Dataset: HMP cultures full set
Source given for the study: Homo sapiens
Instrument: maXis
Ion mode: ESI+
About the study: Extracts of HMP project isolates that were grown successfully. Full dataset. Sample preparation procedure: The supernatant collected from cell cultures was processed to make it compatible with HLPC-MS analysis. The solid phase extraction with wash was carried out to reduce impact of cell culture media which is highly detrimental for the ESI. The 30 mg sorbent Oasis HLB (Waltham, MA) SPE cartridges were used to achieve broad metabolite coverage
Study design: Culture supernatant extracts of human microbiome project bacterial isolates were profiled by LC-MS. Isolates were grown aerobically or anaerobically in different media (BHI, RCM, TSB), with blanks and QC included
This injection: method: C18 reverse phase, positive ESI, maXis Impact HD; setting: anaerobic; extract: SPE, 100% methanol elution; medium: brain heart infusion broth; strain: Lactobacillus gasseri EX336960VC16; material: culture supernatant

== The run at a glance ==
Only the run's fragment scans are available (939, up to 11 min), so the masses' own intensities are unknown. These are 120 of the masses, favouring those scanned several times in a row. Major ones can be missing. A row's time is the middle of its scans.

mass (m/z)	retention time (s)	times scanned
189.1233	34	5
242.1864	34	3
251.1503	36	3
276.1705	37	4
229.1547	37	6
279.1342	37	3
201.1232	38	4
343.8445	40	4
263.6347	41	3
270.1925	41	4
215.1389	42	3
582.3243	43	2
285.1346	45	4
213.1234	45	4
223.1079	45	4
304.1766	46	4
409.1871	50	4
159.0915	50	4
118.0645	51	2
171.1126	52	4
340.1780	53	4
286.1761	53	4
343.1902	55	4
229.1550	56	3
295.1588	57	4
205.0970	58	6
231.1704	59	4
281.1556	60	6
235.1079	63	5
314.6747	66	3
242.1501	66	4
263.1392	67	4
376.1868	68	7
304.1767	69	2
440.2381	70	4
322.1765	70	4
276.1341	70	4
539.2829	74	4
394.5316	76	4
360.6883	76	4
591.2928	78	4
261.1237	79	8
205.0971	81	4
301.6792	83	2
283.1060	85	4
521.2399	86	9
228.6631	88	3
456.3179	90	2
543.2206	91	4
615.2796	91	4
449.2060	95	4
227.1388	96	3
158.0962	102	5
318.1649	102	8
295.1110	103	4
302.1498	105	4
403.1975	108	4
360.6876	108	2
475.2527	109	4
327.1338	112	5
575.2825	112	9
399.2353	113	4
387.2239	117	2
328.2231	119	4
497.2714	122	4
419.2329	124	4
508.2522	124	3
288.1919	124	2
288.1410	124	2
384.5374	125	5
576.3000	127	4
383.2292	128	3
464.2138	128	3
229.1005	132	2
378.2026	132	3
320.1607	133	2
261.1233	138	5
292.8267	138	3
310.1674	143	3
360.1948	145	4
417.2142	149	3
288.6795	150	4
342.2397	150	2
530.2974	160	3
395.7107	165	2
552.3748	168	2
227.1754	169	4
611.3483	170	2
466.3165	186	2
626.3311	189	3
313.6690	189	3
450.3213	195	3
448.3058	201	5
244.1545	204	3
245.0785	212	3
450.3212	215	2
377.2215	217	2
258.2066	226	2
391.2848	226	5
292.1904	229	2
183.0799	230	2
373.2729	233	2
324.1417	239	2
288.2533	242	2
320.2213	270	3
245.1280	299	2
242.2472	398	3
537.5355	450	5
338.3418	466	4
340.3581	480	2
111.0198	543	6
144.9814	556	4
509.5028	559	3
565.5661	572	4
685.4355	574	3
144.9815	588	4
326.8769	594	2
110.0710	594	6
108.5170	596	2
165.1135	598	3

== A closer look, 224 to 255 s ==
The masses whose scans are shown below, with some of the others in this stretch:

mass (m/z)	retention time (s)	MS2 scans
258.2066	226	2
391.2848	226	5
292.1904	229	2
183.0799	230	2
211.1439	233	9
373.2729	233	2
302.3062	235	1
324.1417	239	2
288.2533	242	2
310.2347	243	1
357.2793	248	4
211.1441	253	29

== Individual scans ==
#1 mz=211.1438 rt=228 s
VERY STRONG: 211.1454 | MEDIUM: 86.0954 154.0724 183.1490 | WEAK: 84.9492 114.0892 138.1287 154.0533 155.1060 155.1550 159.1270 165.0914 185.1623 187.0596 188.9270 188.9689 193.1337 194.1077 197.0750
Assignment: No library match. Ranked ion formulas (unconfirmed): C11H19N2O2+, score 0.86. The first would be C11H18N2O2 as [M+H]+. If C11H19N2O2+: assigned product ions: 193.1337 C11H17N2O+, 183.1490 C10H19N2O+, 155.1060 C9H15O2+, 86.0954 C5H12N+. Losses from the precursor: CO to 183.1490.

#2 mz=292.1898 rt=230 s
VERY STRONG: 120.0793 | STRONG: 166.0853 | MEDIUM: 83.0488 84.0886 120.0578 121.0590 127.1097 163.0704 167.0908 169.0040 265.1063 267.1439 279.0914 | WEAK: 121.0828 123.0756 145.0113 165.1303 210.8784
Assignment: [M+H]+ of C17H25NO3; probably Phe-C8:0, CCCCCCCC(=O)NC(Cc1ccccc1)C(=O)O or a near isomer. Estimated probability 0.79. Likely class: Carboxylic acids and derivatives.
Peak assignments: 83.0488 C5H7O+; 166.0853 C9H12NO2+
Structure candidates for C17H25NO3 [M+H]+, most likely first: Phe-C8:0, CCCCCCCC(=O)NC(Cc1ccccc1)C(=O)O, p=0.38; CC(C)CCCCC(=O)NC(Cc1ccccc1)C(=O)O (in silico), p=0.03; other, p=0.59

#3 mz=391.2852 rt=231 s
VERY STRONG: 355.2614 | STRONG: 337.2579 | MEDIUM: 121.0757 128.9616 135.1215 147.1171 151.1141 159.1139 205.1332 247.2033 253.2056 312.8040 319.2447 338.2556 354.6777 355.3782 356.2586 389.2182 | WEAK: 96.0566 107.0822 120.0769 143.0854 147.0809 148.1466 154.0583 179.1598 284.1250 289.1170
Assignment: The ion is C24H39O4+.

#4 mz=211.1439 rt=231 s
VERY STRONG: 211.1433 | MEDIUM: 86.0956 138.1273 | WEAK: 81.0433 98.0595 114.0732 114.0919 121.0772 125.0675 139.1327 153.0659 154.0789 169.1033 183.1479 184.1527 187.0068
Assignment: Tentatively Cyclo(proline-leucine), CC(C)CC1NC(=O)C2CCCN2C1=O or a related isomer (C11H18N2O2, [M+H]+). Estimated probability 0.65. Likely class: Carboxylic acids and derivatives.
Peak assignments: 81.0433 C4H5N2+; 86.0956 C5H12N+; 98.0595 C5H8NO+; 114.0919 C6H12NO+ (loss of C5H7NO); 138.1273 C9H16N+ (loss of C2H3NO2); 153.0659 C7H9N2O2+ (loss of C4H10); 183.1479 C10H19N2O+ (loss of CO); 211.1433 precursor
Structure candidates for C11H18N2O2 [M+H]+, most likely first: Cyclo(proline-leucine), CC(C)CC1NC(=O)C2CCCN2C1=O, p=0.43; CCCCC1NC(=O)C2CCCN2C1=O, p=0.07; other, p=0.50

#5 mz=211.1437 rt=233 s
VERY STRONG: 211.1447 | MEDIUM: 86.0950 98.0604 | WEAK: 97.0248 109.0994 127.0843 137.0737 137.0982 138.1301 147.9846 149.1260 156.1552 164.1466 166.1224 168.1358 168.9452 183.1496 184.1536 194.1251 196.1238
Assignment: C11H19N2O2+; most likely C11H18N2O2 as [M+H]+. No structure assigned.

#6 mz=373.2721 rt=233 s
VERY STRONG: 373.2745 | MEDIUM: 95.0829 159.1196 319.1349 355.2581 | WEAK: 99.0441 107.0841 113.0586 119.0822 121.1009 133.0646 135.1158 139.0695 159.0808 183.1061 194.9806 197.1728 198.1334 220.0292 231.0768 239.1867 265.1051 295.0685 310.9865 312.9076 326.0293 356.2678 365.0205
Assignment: The ion is C24H37O3+. This scan alone may not settle the call.

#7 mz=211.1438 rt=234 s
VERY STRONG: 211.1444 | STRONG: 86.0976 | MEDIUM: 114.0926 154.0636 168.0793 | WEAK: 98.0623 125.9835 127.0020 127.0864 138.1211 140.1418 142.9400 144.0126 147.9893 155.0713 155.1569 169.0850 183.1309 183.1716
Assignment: C11H19N2O2+; most likely C11H18N2O2 as [M+H]+. No structure assigned.

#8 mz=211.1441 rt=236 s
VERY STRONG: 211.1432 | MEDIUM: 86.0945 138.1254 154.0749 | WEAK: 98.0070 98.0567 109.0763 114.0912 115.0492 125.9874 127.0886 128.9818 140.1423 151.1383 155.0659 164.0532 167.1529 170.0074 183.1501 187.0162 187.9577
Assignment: The ion is C11H19N2O2+.

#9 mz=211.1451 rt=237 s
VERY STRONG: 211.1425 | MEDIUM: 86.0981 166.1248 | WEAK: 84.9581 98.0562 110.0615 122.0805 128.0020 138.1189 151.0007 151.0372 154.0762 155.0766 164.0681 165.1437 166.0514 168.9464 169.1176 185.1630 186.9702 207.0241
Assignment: The ion is C11H19N2O2+. This scan alone may not settle the call.

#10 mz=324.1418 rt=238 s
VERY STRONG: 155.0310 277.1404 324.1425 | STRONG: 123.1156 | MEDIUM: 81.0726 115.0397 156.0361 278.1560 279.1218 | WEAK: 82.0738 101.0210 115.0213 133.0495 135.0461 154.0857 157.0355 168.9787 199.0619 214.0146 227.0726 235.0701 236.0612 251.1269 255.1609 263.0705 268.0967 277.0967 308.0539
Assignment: C14H23NNaO6+; most likely C14H23NO6 as [M+Na]+. No structure assigned. Estimated probability 0.93. Likely class: Fatty Acyls.
Peak assignments: 101.0210 C2H6NaO3+; 123.1156 C9H15+; 133.0495 C5H9O4+; 155.0310 C5H8NaO4+; 251.1269 C14H19O4+; 324.1425 precursor

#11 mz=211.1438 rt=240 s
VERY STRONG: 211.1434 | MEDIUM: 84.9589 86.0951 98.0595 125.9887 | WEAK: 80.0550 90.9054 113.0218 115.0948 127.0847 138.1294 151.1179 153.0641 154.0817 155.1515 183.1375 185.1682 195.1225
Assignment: C11H19N2O2+; most likely C11H18N2O2 as [M+H]+. No structure assigned.

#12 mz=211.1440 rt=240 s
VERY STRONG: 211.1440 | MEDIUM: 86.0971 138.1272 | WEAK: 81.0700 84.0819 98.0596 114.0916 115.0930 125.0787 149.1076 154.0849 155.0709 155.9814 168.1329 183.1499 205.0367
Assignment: Tentatively Cyclo(proline-leucine), CC(C)CC1NC(=O)C2CCCN2C1=O or a related isomer (C11H18N2O2, [M+H]+). Estimated probability 0.65. Likely class: Carboxylic acids and derivatives.
Peak assignments: 81.0700 C6H9+; 86.0971 C5H12N+; 98.0596 C5H8NO+; 114.0916 C6H12NO+ (loss of C5H7NO); 138.1272 C9H16N+ (loss of C2H3NO2); 149.1076 C9H13N2+ (loss of C2H6O2); 154.0849 C8H12NO2+ (loss of C3H7N); 211.1440 precursor
Structure candidates for C11H18N2O2 [M+H]+, most likely first: Cyclo(proline-leucine), CC(C)CC1NC(=O)C2CCCN2C1=O, p=0.43; CCCCC1NC(=O)C2CCCN2C1=O, p=0.08; other, p=0.49

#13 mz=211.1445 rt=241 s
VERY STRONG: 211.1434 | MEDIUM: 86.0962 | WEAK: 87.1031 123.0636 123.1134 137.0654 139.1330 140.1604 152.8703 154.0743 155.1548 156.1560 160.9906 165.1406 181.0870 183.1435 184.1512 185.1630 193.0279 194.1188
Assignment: C11H19N2O2+; most likely C11H18N2O2 as [M+H]+. No structure assigned.

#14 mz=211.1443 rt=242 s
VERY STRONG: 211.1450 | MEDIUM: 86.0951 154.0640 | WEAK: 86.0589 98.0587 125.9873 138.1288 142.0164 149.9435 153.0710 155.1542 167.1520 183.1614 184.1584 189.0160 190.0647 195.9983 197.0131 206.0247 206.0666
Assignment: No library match. Formula: undetermined. Low-mass fragments fit 155.1542 C9H19N2+, 86.0951 C5H12N+, 86.0589 C4H8NO+. Possible markers: 86.0951 (leucine or isoleucine immonium).

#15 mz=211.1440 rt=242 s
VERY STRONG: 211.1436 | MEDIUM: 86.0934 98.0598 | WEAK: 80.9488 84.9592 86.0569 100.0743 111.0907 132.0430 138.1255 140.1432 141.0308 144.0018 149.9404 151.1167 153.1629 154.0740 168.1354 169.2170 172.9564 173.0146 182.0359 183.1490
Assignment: C11H19N2O2+; most likely C11H18N2O2 as [M+H]+. No structure assigned.

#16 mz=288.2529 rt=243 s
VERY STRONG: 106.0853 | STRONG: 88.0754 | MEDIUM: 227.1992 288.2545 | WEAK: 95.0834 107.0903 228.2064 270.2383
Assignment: Tentatively Lauryl diethanolamide, CCCCCCCCCCCC(=O)N(CCO)CCO or a related isomer (C16H33NO3, [M+H]+). This scan alone may not settle the call. Estimated probability 0.56.
Peak assignments: 88.0754 C4H10NO+; 106.0853 C4H12NO2+; 227.1992 C14H27O2+ (loss of C2H7NO); 288.2545 precursor
Structure candidates for C16H33NO3 [M+H]+, most likely first: Lauryl diethanolamide, CCCCCCCCCCCC(=O)N(CCO)CCO, p=0.35; other, p=0.65

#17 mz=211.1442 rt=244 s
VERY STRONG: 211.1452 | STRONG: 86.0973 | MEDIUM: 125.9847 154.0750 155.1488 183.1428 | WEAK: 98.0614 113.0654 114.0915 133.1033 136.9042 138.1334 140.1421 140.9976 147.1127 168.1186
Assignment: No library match. Formula: undetermined. Low-mass fragments fit 140.1421 C9H18N+, 114.0915 C6H12NO+.

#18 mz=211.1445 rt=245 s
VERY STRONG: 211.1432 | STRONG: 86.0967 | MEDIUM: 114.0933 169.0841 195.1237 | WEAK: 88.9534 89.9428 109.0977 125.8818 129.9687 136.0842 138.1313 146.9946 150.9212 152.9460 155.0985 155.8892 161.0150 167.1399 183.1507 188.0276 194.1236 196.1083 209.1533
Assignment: C11H19N2O2+; most likely C11H18N2O2 as [M+H]+. No structure assigned.

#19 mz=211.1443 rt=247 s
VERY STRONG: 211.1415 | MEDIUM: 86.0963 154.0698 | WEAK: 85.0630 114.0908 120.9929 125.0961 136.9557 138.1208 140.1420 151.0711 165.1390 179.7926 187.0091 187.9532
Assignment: C11H19N2O2+; most likely C11H18N2O2 as [M+H]+. No structure assigned.

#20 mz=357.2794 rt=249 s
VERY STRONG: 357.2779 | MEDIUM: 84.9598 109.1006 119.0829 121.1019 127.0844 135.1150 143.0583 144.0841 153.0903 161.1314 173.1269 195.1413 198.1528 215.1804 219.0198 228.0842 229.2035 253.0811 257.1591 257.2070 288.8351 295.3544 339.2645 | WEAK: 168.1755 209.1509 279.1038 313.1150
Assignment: The ion is C24H37O2+.

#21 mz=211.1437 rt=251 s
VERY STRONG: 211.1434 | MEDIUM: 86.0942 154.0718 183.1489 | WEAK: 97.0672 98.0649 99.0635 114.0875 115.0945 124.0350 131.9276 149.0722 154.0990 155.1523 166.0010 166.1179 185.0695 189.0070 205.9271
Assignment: C11H19N2O2+; most likely C11H18N2O2 as [M+H]+. No structure assigned.

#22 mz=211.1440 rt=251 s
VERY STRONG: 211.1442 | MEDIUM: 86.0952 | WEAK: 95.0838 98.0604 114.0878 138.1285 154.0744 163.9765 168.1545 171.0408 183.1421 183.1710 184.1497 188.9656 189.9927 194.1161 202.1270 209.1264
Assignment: C11H19N2O2+; most likely C11H18N2O2 as [M+H]+. No structure assigned.

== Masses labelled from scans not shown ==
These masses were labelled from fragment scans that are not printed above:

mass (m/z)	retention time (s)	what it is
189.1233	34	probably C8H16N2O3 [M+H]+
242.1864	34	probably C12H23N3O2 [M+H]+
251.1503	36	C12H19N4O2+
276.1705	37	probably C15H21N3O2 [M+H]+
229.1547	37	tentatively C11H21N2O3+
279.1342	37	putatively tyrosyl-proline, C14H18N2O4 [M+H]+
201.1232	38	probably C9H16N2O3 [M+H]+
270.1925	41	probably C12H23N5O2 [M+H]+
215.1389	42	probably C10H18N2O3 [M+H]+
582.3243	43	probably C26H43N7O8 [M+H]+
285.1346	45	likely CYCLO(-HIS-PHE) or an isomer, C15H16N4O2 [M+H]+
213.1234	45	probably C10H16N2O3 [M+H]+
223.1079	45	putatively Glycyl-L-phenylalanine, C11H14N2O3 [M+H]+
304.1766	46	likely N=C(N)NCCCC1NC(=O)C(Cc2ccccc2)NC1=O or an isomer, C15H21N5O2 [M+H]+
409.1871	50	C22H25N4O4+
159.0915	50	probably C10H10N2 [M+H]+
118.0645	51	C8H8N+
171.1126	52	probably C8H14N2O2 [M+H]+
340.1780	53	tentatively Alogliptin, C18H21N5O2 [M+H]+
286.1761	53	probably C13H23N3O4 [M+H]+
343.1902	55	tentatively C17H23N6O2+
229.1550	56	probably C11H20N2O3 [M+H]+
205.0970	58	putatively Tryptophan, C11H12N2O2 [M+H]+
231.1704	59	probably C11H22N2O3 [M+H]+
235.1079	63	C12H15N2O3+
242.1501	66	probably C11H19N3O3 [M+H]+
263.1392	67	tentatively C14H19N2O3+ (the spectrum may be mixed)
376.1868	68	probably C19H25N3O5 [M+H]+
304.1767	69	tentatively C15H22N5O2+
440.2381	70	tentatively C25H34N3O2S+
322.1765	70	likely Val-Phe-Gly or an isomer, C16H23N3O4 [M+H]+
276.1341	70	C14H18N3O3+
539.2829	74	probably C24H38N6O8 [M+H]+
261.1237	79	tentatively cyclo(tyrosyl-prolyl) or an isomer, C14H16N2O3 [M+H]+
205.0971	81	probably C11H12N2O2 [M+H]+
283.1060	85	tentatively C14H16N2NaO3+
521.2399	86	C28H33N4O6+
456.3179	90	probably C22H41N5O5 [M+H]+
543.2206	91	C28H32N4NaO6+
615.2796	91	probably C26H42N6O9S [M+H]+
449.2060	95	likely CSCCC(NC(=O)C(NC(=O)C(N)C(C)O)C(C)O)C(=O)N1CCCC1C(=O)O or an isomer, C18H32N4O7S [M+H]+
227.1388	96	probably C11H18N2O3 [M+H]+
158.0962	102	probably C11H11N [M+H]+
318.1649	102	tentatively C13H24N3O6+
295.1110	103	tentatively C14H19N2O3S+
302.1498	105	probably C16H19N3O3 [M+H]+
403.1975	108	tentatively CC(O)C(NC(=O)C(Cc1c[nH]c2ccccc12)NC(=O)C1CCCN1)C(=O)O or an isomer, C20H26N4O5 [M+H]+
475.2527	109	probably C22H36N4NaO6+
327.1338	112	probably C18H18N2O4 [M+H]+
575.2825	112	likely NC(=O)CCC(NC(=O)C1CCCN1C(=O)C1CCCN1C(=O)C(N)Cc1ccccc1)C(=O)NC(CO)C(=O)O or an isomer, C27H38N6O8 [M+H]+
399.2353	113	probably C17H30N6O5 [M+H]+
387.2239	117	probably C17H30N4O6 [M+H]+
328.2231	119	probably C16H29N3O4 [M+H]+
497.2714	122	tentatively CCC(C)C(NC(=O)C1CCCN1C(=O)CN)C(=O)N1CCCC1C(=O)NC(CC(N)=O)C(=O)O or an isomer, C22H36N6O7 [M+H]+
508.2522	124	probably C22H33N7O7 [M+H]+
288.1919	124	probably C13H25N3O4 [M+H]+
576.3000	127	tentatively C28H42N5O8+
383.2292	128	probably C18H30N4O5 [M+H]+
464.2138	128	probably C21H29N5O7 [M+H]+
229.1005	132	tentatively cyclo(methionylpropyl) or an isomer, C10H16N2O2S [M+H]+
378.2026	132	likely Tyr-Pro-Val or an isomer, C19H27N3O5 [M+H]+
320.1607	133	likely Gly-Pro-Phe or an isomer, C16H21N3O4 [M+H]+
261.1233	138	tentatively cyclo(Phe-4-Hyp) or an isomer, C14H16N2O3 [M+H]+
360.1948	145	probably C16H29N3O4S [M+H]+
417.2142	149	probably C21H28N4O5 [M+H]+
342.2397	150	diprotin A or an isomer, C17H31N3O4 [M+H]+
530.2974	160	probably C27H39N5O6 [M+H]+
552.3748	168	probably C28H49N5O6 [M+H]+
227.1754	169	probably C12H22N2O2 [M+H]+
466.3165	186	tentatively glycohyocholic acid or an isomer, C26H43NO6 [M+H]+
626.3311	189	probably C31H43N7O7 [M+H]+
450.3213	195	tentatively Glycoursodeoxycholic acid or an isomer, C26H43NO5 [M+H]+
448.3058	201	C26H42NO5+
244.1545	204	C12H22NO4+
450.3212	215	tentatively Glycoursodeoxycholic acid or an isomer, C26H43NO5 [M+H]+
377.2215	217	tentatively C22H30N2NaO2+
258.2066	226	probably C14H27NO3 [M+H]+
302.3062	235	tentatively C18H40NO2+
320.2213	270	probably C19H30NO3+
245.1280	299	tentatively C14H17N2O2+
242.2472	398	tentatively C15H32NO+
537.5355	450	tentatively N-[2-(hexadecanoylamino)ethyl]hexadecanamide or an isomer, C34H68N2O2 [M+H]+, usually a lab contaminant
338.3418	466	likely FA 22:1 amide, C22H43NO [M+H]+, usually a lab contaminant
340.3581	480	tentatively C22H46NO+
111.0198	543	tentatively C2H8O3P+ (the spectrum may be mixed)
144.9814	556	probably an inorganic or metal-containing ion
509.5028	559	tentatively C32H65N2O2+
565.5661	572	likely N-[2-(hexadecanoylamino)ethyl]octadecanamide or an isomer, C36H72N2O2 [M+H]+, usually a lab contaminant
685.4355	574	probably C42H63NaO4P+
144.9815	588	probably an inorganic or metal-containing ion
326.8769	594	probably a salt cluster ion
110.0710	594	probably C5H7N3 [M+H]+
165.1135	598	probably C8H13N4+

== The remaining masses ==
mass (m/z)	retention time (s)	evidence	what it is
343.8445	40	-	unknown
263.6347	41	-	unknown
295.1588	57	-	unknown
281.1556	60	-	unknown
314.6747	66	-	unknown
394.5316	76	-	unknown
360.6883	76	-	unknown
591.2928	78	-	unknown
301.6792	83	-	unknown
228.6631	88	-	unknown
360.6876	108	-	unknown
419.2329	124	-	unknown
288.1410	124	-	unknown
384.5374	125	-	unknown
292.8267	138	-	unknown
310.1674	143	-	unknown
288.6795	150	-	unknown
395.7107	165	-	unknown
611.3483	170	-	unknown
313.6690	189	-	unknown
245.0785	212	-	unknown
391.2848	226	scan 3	probably C24H39O4+
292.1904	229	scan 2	likely Phe-C8:0 or an isomer, C17H25NO3 [M+H]+
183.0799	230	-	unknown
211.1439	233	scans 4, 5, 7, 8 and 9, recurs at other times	tentatively Cyclo(proline-leucine) or an isomer, C11H18N2O2 [M+H]+ (perhaps background, or a peak's tail)
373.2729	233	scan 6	probably C24H37O3+
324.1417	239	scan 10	probably C14H23NO6 [M+Na]+
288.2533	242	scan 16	tentatively Lauryl diethanolamide or an isomer, C16H33NO3 [M+H]+, usually a lab contaminant
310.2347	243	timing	probably [M+Na]+ of the molecule that gives 288.2533 (tentatively Lauryl diethanolamide or an isomer), usually a lab contaminant
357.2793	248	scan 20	probably C24H37O2+
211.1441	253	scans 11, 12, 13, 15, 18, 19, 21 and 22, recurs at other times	tentatively Cyclo(proline-leucine) or an isomer, C11H18N2O2 [M+H]+ (perhaps background, or a peak's tail)
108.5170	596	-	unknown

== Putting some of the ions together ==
- At 242 s, 2 masses probably come from one molecule, tentatively Lauryl diethanolamide or an isomer (C16H33NO3), usually a lab contaminant: 288.2533 [M+H]+ and 310.2347 [M+Na]+.